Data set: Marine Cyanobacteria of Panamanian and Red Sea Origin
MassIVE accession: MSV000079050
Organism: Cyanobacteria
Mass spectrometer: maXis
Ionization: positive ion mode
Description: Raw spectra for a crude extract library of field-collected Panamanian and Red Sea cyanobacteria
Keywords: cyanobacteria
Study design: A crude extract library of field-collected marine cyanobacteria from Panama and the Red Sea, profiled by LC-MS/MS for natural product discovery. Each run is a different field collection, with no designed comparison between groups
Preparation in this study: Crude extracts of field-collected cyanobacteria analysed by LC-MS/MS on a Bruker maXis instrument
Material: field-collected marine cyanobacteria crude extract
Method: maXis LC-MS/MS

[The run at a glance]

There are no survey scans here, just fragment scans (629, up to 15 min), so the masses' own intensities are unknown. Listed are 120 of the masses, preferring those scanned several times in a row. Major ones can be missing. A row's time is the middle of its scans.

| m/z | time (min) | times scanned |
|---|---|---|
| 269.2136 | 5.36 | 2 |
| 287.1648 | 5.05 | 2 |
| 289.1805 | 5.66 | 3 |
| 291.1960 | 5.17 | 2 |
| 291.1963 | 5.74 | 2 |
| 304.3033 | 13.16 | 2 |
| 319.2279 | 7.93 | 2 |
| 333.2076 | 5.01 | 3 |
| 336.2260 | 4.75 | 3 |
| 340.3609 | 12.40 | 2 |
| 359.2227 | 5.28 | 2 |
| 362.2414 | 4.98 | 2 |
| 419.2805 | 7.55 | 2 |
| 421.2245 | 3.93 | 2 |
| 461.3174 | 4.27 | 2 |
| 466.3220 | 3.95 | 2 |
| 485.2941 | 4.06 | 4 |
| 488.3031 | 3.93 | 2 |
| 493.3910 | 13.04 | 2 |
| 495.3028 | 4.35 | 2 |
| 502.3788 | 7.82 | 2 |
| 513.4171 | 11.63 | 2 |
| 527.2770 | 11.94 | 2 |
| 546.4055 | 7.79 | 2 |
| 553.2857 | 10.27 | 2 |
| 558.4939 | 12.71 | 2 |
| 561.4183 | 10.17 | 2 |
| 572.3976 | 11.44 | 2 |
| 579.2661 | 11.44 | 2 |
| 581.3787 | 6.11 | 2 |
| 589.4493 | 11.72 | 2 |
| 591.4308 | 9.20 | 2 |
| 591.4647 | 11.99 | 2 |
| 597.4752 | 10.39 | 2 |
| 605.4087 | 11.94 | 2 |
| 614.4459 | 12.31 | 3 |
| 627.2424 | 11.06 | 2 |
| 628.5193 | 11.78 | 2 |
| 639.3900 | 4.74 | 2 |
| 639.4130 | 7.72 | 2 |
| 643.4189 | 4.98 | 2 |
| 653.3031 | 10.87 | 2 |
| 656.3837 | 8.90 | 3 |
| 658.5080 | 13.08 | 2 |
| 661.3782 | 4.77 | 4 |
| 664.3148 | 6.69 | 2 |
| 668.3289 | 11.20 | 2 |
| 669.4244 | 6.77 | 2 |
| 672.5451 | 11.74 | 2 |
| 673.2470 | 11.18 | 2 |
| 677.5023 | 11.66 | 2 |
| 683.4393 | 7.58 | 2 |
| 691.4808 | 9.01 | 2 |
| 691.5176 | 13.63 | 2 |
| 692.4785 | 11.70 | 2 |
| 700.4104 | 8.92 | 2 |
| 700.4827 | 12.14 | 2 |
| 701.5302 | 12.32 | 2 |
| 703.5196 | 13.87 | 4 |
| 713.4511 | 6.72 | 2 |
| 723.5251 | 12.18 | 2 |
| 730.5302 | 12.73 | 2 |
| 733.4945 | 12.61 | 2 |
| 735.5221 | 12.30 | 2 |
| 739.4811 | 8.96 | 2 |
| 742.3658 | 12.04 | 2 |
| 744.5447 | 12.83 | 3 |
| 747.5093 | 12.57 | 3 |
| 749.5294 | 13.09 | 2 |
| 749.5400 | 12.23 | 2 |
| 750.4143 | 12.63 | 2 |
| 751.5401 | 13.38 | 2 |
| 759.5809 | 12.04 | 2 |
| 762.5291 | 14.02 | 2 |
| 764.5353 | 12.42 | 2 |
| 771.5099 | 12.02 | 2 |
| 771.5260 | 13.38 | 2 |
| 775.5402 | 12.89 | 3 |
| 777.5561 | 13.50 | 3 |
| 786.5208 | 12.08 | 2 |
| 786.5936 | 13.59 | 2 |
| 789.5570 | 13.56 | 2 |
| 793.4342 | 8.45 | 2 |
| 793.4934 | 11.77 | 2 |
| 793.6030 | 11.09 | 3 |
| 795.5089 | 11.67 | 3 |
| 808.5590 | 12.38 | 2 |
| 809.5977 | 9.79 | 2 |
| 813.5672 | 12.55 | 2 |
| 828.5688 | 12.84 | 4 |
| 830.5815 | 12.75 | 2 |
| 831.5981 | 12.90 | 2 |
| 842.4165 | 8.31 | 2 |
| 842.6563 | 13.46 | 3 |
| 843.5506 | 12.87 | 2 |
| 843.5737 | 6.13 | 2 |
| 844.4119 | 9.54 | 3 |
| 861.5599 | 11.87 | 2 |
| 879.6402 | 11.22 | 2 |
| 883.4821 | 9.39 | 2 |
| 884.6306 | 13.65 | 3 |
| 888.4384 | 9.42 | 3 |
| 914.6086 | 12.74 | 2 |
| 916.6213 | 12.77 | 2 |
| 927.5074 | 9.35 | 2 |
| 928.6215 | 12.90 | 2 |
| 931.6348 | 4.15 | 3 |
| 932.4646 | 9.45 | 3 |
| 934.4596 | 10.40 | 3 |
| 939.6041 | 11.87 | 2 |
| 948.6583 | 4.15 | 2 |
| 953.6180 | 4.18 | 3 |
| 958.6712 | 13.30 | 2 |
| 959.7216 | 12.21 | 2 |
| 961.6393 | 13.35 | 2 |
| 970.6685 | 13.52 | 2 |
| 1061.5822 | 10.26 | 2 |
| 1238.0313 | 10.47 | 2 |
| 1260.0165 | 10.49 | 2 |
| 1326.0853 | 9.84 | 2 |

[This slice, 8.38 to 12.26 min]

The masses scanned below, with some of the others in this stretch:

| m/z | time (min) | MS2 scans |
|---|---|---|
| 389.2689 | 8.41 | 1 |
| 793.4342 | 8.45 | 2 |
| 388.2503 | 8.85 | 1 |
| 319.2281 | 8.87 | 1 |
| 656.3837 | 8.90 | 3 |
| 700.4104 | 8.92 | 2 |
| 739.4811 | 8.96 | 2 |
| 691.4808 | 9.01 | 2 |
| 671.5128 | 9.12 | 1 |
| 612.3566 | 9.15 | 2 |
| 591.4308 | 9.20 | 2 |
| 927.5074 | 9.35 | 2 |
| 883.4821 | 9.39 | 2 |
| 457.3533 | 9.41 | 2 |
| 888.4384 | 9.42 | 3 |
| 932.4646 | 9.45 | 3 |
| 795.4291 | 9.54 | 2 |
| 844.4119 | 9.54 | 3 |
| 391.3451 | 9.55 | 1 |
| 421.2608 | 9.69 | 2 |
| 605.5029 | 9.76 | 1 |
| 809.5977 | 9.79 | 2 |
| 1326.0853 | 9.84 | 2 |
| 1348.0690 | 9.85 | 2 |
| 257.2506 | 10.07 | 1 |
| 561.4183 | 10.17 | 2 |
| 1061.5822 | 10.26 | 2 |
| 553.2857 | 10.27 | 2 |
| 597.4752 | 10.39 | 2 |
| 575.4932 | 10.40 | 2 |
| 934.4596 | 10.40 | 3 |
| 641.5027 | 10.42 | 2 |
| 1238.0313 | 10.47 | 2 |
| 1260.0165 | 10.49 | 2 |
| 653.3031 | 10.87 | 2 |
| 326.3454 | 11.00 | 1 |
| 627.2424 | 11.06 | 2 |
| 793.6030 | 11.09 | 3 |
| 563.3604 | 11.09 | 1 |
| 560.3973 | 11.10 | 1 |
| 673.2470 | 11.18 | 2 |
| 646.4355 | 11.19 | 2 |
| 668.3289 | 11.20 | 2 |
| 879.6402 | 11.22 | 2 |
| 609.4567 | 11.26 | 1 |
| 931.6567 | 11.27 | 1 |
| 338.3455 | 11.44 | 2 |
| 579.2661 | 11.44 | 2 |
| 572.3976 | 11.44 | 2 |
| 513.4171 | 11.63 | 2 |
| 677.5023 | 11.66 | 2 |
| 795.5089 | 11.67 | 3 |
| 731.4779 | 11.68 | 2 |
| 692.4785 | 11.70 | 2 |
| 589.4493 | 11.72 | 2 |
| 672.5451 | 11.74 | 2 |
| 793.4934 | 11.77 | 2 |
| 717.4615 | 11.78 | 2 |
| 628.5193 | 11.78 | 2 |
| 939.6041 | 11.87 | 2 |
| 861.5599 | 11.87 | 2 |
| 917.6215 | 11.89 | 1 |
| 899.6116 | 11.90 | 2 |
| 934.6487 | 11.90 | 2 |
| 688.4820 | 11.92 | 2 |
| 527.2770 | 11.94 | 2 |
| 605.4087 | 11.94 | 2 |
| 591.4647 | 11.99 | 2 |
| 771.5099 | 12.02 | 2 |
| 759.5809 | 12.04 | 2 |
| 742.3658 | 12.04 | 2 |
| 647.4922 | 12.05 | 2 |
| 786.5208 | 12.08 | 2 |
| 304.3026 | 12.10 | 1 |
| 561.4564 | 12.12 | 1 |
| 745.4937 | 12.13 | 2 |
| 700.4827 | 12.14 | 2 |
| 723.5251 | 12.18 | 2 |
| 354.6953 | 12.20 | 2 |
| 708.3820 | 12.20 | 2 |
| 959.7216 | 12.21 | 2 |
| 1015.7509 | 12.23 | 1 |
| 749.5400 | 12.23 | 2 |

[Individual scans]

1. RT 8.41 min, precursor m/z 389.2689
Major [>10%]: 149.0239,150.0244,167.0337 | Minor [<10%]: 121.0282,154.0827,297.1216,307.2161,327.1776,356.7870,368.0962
Best ion formula, uncertain: C24H37O4+.
Assigned peaks: 121.0282: C7H5O2+; 149.0239: C8H5O3+; 167.0337: C8H7O4+
Ranked candidates for C24H36O4 [M+H]+: 2-[(E)-hexadec-14-enoxy]carbonylbenzoic acid, CC=CCCCCCCCCCCCCCOC(=O)c1ccccc1C(=O)O, p=0.25; 2-[(E)-hexadec-8-enoxy]carbonylbenzoic acid, CCCCCCCC=CCCCCCCCOC(=O)c1ccccc1C(=O)O, p=0.17; 2-hexadec-15-enoxycarbonylbenzoic acid, C=CCCCCCCCCCCCCCCOC(=O)c1ccccc1C(=O)O, p=0.11; 2-[(E)-hexadec-10-enoxy]carbonylbenzoic acid, CCCCCC=CCCCCCCCCCOC(=O)c1ccccc1C(=O)O, p=0.04; 2-[(E)-hexadec-9-enoxy]carbonylbenzoic acid, CCCCCCC=CCCCCCCCCOC(=O)c1ccccc1C(=O)O, p=0.04; something else, p=0.39

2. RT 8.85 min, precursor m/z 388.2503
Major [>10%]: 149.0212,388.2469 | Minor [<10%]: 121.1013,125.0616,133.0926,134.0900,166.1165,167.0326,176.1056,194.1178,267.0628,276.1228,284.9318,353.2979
Best ion formula, uncertain: C21H35NNaO4+. Another ion of the same compound would help confirm this.
Assigned peaks: 121.1013: C9H13+; 125.0616: C7H9O2+; 149.0212: C6H6NaO3+; 194.1178: C11H16NO2+ (C10H19NaO2 lost); 276.1228: C13H19NNaO4+ (C8H16 lost); 388.2469: C21H35NNaO4+ precursor

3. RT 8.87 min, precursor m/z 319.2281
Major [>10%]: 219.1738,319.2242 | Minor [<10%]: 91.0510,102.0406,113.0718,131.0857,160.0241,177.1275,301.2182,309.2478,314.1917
Best ion formula, uncertain: C20H31O3+. A better scan would help confirm this.

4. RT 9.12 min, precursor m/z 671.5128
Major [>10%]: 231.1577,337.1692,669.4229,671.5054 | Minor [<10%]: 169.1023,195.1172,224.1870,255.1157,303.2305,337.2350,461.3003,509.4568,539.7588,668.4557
Best ion formula, uncertain: C36H72NaO9+. Another ion of the same compound would help confirm this.
Assigned peaks: 169.1023: C13H13+; 195.1172: C15H15+; 231.1577: C12H23O4+; 671.5054: C36H72NaO9+ precursor

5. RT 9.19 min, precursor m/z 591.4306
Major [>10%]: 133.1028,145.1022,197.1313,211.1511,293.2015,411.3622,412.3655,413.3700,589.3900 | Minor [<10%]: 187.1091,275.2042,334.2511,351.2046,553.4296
C35H59O7+; most likely C35H58O7 as [M+H]+. No structure assigned. A better scan would help confirm this.
Assigned peaks: 133.1028: C10H13+; 145.1022: C11H13+; 197.1313: C15H17+; 411.3622: C29H47O+ (C6H12O6 lost)
Ranked candidates for C35H58O7 [M+H]+: CCC(CCC(C)C1CCC2C3C(=O)C=C4CC(OC5OC(CO)C(O)C(O)C5O)CCC4(C)C3CCC12C)C(C)C, p=0.33; something else, p=0.67

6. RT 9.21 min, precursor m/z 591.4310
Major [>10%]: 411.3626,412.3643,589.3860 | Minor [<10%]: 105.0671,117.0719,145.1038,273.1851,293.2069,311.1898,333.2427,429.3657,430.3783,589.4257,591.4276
C35H59O7+; most likely C35H58O7 as [M+H]+. No structure assigned. A better scan would help confirm this.
Assigned peaks: 273.1851: C18H25O2+; 333.2427: C21H33O3+; 411.3626: C29H47O+ (C6H12O6 lost); 591.4276: C35H59O7+ precursor
Ranked candidates for C35H58O7 [M+H]+: CCC(CCC(C)C1CCC2C3C(=O)C=C4CC(OC5OC(CO)C(O)C(O)C5O)CCC4(C)C3CCC12C)C(C)C, p=0.33; something else, p=0.67

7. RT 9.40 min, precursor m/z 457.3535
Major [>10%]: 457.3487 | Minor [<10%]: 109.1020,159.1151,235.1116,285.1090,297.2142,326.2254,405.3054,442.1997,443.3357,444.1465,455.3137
Best ion formula, uncertain: C24H50NaO6+. Another ion of the same compound would help confirm this.

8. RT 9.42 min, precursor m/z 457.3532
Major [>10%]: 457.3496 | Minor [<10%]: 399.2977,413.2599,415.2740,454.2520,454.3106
Best ion formula, uncertain: C24H50NaO6+. Another ion of the same compound would help confirm this.

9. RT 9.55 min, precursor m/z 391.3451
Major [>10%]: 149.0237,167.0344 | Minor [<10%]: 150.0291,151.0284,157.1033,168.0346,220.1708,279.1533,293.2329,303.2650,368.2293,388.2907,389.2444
Best ion formula, uncertain: C22H47O5+. A better scan would help confirm this.

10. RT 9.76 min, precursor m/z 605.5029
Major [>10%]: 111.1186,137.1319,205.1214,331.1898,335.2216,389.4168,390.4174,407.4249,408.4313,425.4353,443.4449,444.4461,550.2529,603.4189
[M+H]+ of C34H68O8; a weak lead is CC(O)CCCCCCCCCCCCCCCCCCCCCCCC(O)CCOC1OC(CO)C(O)C(O)C1O or something close to it.

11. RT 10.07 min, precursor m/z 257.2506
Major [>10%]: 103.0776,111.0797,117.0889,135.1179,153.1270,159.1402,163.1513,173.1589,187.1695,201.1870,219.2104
Best ion formula, uncertain: C16H33O2+.

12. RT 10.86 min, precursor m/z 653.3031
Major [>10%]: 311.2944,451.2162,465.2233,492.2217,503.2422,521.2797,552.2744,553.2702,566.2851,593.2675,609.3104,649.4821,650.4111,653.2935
Best ion formula, uncertain: C37H41N4O7+. A better scan would help confirm this.
Assigned peaks: 492.2217: C32H30NO4+ (C5H11N3O3 lost); 593.2675: C36H37N2O6+ (CH4N2O lost); 609.3104: C36H41N4O5+ (CO2 lost); 653.2935: C37H41N4O7+ precursor

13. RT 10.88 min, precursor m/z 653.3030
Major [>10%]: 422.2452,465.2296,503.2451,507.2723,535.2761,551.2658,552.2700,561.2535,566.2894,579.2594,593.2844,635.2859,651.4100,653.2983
Best ion formula, uncertain: C37H41N4O7+. A better scan would help confirm this.
Assigned peaks: 551.2658: C33H35N4O4+ (C4H6O3 lost); 579.2594: C34H35N4O5+ (C3H6O2 lost); 635.2859: C37H39N4O6+ (H2O lost); 653.2983: C37H41N4O7+ precursor

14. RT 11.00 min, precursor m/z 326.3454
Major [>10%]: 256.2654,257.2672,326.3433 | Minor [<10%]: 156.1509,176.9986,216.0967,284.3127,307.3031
[M+H]+ of C21H43NO; a weak lead is amylamine-C16:0, CCCCCCCCCCCCCCCC(=O)NCCCCC or something close to it.
Assigned peaks: 256.2654: C16H34NO+ (C5H10 lost); 326.3433: C21H44NO+ precursor

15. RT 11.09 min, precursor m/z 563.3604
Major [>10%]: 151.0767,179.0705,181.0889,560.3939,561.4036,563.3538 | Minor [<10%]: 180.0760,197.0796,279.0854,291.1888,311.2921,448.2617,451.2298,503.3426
Best ion formula, uncertain: C30H52NaO8+. A better scan would help confirm this.

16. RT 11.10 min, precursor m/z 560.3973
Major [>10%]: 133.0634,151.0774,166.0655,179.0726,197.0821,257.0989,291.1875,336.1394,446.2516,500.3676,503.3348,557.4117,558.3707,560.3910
Best ion formula, uncertain: C31H55NNaO6+. A better scan would help confirm this.
Assigned peaks: 166.0655: C12H8N+; 197.0821: C10H13O4+; 336.1394: C15H23NNaO6+; 446.2516: C23H37NNaO6+ (C8H18 lost); 500.3676: C29H51NNaO4+ (C2H4O2 lost); 503.3348: C28H48NaO6+ (C3H7N lost); 560.3910: C31H55NNaO6+ precursor

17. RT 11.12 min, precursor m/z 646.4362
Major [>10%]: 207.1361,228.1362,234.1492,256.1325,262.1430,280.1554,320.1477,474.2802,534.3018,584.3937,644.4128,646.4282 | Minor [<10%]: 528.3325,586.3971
Best ion formula, uncertain: C35H61NNaO8+. A better scan would help confirm this.
Assigned peaks: 474.2802: C25H41NNaO6+ (C10H20O2 lost); 528.3325: C29H47NNaO6+ (C6H14O2 lost); 534.3018: C27H45NNaO8+ (C8H16 lost); 646.4282: C35H61NNaO8+ precursor

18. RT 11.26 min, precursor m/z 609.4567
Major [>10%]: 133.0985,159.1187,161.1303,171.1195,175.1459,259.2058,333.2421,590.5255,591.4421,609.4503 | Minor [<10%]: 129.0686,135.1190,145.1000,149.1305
Best ion formula, uncertain: C39H61O5+. The call may need more than this one scan.

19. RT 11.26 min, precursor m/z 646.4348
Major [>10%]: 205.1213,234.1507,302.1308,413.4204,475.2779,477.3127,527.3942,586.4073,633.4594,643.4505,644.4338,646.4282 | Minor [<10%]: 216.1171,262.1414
Best ion formula, uncertain: C35H61NNaO8+. A better scan would help confirm this.
Assigned peaks: 234.1507: C14H20NO2+; 586.4073: C33H57NNaO6+ (C2H4O2 lost); 646.4282: C35H61NNaO8+ precursor

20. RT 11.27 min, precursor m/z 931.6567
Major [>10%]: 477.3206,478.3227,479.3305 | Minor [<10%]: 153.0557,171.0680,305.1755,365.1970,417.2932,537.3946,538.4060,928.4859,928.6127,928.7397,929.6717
C52H92NaO12+; most likely C26H46O6 as [2M+Na]+. No structure assigned. Another ion of the same compound would help confirm this.
Assigned peaks: 153.0557: C8H9O3+; 417.2932: C24H42NaO4+

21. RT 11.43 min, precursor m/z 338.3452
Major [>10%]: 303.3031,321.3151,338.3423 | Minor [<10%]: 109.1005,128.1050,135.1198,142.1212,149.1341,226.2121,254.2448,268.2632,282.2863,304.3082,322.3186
Probably FA 22:1 amide, C22H43NO, as [M+H]+.
Assigned peaks: 109.1005: C8H13+; 142.1212: C8H16NO+ (C14H28 lost); 149.1341: C11H17+; 268.2632: C17H34NO+ (C5H10 lost); 303.3031: C22H39+ (H2O + NH3 lost); 321.3151: C22H41O+ (NH3 lost); 338.3423: C22H44NO+ precursor

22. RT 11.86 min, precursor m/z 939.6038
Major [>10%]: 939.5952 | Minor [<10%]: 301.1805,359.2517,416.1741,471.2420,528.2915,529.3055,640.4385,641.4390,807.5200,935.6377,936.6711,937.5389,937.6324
C56H84NaO10+; most likely C56H84O10 as [M+Na]+. No structure assigned. A better scan would help confirm this.
Assigned peaks: 359.2517: C21H36NaO3+; 471.2420: C27H35O7+; 807.5200: C50H72NaO7+ (C6H12O3 lost); 939.5952: C56H84NaO10+ precursor
Ranked candidates for C56H84O10 [M+Na]+: CC(C)(C)c1cc(CCC(=O)OCC(CO)(COC(=O)CCc2cc(C(C)(C)C)c(O)c(C(C)(C)C)c2)COC(=O)CCc2cc(C(C)(C)C)c(O)c(C(C)(C)C)c2)cc(C(C)(C)C)c1O, p=0.31; COCC(COC(=O)CCc1cc(C(C)C)c(O)c(C(C)(C)C)c1)(COC(=O)CCc1cc(C(C)(C)C)c(O)c(C(C)(C)C)c1)COC(=O)CCc1cc(C(C)(C)C)c(O)c(C(C)(C)C)c1, p=0.05; something else, p=0.64

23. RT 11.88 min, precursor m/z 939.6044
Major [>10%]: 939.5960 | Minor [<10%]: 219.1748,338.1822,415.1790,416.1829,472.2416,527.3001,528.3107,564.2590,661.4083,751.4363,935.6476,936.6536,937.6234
C56H84NaO10+; most likely C56H84O10 as [M+Na]+. No structure assigned. A better scan would help confirm this.
Assigned peaks: 219.1748: C15H23O+; 415.1790: C23H27O7+; 939.5960: C56H84NaO10+ precursor
Ranked candidates for C56H84O10 [M+Na]+: CC(C)(C)c1cc(CCC(=O)OCC(CO)(COC(=O)CCc2cc(C(C)(C)C)c(O)c(C(C)(C)C)c2)COC(=O)CCc2cc(C(C)(C)C)c(O)c(C(C)(C)C)c2)cc(C(C)(C)C)c1O, p=0.31; COCC(COC(=O)CCc1cc(C(C)C)c(O)c(C(C)(C)C)c1)(COC(=O)CCc1cc(C(C)(C)C)c(O)c(C(C)(C)C)c1)COC(=O)CCc1cc(C(C)(C)C)c(O)c(C(C)(C)C)c1, p=0.05; something else, p=0.64

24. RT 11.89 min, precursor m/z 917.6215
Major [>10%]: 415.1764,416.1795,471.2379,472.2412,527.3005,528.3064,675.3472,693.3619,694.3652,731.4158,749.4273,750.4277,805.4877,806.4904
Appears at about the same time as scan 22, and together they fit one molecule, C56H84O10, as [M+Na]+ there and [M+H]+ here. Tentatively CC(C)(C)c1cc(CCC(=O)OCC(CO)(COC(=O)CCc2cc(C(C)(C)C)c(O)c(C(C)(C)C)c2)COC(=O)CCc2cc(C(C)(C)C)c(O)c(C(C)(C)C)c2)cc(C(C)(C)C)c1O (C56H84O10, [M+H]+).
Assigned peaks: 415.1764: C23H27O7+; 471.2379: C27H35O7+; 527.3005: C31H43O7+; 675.3472: C40H51O9+; 693.3619: C40H53O10+; 731.4158: C44H59O9+ (C12H26O lost); 749.4273: C44H61O10+ (C12H24 lost); 805.4877: C48H69O10+ (C8H16 lost)
Ranked candidates for C56H84O10 [M+H]+: CC(C)(C)c1cc(CCC(=O)OCC(CO)(COC(=O)CCc2cc(C(C)(C)C)c(O)c(C(C)(C)C)c2)COC(=O)CCc2cc(C(C)(C)C)c(O)c(C(C)(C)C)c2)cc(C(C)(C)C)c1O, p=0.57; something else, p=0.43

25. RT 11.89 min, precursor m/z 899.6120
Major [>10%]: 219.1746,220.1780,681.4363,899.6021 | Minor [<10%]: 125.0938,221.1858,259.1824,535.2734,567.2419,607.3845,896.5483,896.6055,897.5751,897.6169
Comes out with scan 24, and together they fit one molecule, C56H84O10, as [M+H]+ there and [M+H-H2O]+ here. That would make the ion C56H83O9+.
Assigned peaks: 219.1746: C15H23O+; 535.2734: C32H39O7+; 681.4363: C41H61O8+; 899.6021: C56H83O9+ precursor

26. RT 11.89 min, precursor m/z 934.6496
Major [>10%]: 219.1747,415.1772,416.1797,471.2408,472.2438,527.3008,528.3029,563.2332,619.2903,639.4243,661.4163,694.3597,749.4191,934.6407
Appears at about the same time as scan 24, and the two masses fit one molecule, C56H84O10, as [M+H]+ there and [M+NH4]+ here. The ion is then C56H88NO10+.
Assigned peaks: 219.1747: C15H23O+; 415.1772: C23H27O7+; 471.2408: C27H35O7+; 527.3008: C31H43O7+; 639.4243: C39H59O7+; 661.4163: C41H57O7+; 694.3597: C39H52NO10+; 749.4191: C44H61O10+ (C12H27N lost); 934.6407: C56H88NO10+ precursor

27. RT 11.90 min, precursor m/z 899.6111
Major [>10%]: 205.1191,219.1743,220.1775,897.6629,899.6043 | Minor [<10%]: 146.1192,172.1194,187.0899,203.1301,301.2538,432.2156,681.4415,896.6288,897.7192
Elutes with scan 24, and the two masses fit one molecule, C56H84O10, as [M+H]+ there and [M+H-H2O]+ here. That would make the ion C56H83O9+.
Assigned peaks: 203.1301: C10H19O4+; 219.1743: C15H23O+; 301.2538: C21H33O+; 681.4415: C41H61O8+; 899.6043: C56H83O9+ precursor
Ranked candidates for C56H84O10 [M+H-H2O]+: CC(C)(C)c1cc(CCC(=O)OCC(CO)(COC(=O)CCc2cc(C(C)(C)C)c(O)c(C(C)(C)C)c2)COC(=O)CCc2cc(C(C)(C)C)c(O)c(C(C)(C)C)c2)cc(C(C)(C)C)c1O, p=0.32; something else, p=0.68

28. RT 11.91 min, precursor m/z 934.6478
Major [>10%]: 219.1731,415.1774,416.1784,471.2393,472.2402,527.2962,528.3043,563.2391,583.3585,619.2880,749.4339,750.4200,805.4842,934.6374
Appears at about the same time as scan 24, and together they fit one molecule, C56H84O10, as [M+H]+ there and [M+NH4]+ here. So this ion is probably C56H88NO10+.
Assigned peaks: 219.1731: C15H23O+; 415.1774: C23H27O7+; 471.2393: C27H35O7+; 527.2962: C31H43O7+; 583.3585: C35H51O7+; 749.4339: C44H61O10+ (C12H27N lost); 750.4200: C43H60NO10+ (C13H28 lost); 805.4842: C48H69O10+ (C8H19N lost); 934.6374: C56H88NO10+ precursor

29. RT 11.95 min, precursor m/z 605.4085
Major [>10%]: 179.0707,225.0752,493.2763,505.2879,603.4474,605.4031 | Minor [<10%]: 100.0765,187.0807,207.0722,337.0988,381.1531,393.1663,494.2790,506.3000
Best ion formula, uncertain: C33H58NaO8+. A better scan would help confirm this.

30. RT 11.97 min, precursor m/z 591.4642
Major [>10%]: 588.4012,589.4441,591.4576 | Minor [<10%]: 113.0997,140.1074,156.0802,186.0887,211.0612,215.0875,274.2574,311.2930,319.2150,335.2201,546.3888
Best ion formula, uncertain: C36H63O6+.

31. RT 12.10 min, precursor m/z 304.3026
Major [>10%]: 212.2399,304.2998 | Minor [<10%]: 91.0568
Best ion formula, uncertain: C21H38N+. A better scan would help confirm this.
Assigned peaks: 212.2399: C14H30N+ (C7H8 lost); 304.2998: C21H38N+ precursor

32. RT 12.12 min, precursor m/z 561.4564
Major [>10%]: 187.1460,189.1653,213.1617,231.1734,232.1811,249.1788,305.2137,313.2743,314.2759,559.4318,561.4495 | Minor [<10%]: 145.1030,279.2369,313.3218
Best ion formula, uncertain: C35H61O5+.
Assigned peaks: 145.1030: C11H13+; 187.1460: C14H19+; 189.1653: C14H21+; 213.1617: C16H21+; 231.1734: C16H23O+; 305.2137: C19H29O3+; 313.2743: C19H37O3+; 561.4495: C35H61O5+ precursor

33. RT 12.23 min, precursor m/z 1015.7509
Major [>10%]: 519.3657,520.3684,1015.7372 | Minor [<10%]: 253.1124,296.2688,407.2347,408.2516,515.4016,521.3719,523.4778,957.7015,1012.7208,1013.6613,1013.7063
Best ion formula, uncertain: C58H104NaO12+. Another ion of the same compound would help confirm this.
Assigned peaks: 515.4016: C31H56NaO4+; 1015.7372: C58H104NaO12+ precursor

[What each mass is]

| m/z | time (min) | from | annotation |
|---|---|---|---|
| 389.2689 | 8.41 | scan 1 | tentatively C24H37O4+ |
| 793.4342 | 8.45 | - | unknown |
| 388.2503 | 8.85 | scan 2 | tentatively C21H35NNaO4+ |
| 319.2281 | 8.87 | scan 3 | tentatively C20H31O3+ |
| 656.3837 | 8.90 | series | probably an ethoxylated polymer, one of a series with steps of C2H4O |
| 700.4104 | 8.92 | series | probably an ethoxylated polymer, one of a series with steps of C2H4O |
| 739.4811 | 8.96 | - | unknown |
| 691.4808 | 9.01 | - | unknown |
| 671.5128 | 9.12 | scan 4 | tentatively C36H72NaO9+ |
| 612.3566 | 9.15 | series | probably an ethoxylated polymer, one of a series with steps of C2H4O |
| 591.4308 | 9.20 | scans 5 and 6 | probably C35H58O7 [M+H]+ |
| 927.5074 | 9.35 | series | probably an ethoxylated polymer, one of a series with steps of C2H4O |
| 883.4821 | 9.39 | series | probably an ethoxylated polymer, one of a series with steps of C2H4O |
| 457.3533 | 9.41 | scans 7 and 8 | tentatively C24H50NaO6+ |
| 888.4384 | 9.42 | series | probably an ethoxylated polymer, one of a series with steps of C2H4O |
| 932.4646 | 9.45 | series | probably an ethoxylated polymer, one of a series with steps of C2H4O |
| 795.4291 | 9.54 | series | probably an ethoxylated polymer, one of a series with steps of C2H4O |
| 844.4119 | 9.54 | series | probably an ethoxylated polymer, one of a series with steps of C2H4O |
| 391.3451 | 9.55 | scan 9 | tentatively C22H47O5+ |
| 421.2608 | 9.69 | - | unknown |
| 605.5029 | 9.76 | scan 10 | tentatively CC(O)CCCCCCCCCCCCCCCCCCCCCCCC(O)CCOC1OC(CO)C(O)C(O)C1O or an isomer, C34H68O8 [M+H]+ |
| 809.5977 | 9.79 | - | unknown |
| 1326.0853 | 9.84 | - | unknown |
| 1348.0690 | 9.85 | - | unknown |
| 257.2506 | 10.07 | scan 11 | tentatively C16H33O2+ |
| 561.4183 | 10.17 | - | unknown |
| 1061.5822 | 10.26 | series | probably an ethoxylated polymer, one of a series with steps of C2H4O |
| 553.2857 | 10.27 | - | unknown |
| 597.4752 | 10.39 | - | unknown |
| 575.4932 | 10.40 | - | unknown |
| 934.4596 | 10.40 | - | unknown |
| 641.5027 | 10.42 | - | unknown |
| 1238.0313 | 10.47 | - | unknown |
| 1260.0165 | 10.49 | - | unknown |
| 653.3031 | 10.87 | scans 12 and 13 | tentatively C37H41N4O7+ |
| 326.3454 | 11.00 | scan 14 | tentatively amylamine-C16:0 or an isomer, C21H43NO [M+H]+, usually a lab contaminant |
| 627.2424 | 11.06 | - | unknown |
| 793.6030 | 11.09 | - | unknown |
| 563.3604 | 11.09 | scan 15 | tentatively C30H52NaO8+ |
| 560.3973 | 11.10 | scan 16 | tentatively C31H55NNaO6+ |
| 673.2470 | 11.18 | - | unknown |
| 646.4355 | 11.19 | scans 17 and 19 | tentatively C35H61NNaO8+ |
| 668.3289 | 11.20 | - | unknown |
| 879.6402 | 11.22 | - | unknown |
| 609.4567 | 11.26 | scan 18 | tentatively C39H61O5+ |
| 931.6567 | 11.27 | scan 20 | probably C26H46O6 [2M+Na]+ |
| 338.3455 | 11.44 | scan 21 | likely FA 22:1 amide, C22H43NO [M+H]+, usually a lab contaminant |
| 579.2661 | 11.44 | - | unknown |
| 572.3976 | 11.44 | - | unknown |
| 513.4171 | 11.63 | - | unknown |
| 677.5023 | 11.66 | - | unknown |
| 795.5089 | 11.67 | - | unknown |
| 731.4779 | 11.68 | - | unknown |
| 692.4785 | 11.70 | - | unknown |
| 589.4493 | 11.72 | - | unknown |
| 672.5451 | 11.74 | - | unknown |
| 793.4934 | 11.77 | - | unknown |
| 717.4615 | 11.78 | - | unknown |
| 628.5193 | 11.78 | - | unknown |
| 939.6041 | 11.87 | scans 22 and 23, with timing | probably [M+Na]+ of the molecule that gives 917.6215 (C56H84O10), usually a lab contaminant |
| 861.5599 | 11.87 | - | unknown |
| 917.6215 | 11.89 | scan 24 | tentatively CC(C)(C)c1cc(CCC(=O)OCC(CO)(COC(=O)CCc2cc(C(C)(C)C)c(O)c(C(C)(C)C)c2)COC(=O)CCc2cc(C(C)(C)C)c(O)c(C(C)(C)C)c2)cc(C(C)(C)C)c1O, C56H84O10 [M+H]+, usually a lab contaminant |
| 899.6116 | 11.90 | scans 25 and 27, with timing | probably [M+H-H2O]+ of the molecule that gives 917.6215 (C56H84O10), usually a lab contaminant |
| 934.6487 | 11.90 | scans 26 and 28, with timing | probably [M+NH4]+ of the molecule that gives 917.6215 (C56H84O10), usually a lab contaminant |
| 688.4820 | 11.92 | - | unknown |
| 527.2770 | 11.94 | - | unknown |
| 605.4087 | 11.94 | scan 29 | tentatively C33H58NaO8+ |
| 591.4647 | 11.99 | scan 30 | tentatively C36H63O6+ |
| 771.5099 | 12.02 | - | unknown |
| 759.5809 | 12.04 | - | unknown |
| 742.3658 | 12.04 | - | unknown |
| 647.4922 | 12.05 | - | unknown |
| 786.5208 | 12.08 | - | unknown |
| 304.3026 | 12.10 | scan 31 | tentatively C21H38N+ |
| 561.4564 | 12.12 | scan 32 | tentatively C35H61O5+ |
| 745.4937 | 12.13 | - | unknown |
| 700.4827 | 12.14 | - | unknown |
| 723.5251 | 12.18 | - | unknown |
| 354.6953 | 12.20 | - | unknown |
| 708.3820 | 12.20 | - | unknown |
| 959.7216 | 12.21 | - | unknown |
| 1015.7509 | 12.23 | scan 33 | tentatively C58H104NaO12+ |
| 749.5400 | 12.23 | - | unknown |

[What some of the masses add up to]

- At 11.89 min, 4 masses probably come from one molecule, tentatively CC(C)(C)c1cc(CCC(=O)OCC(CO)(COC(=O)CCc2cc(C(C)(C)C)c(O)c(C(C)(C)C)c2)COC(=O)CCc2cc(C(C)(C)C)c(O)c(C(C)(C)C)c2)cc(C(C)(C)C)c1O (C56H84O10), usually a lab contaminant: 917.6215 [M+H]+, 939.6041 [M+Na]+, 934.6487 [M+NH4]+ and 899.6116 [M+H-H2O]+.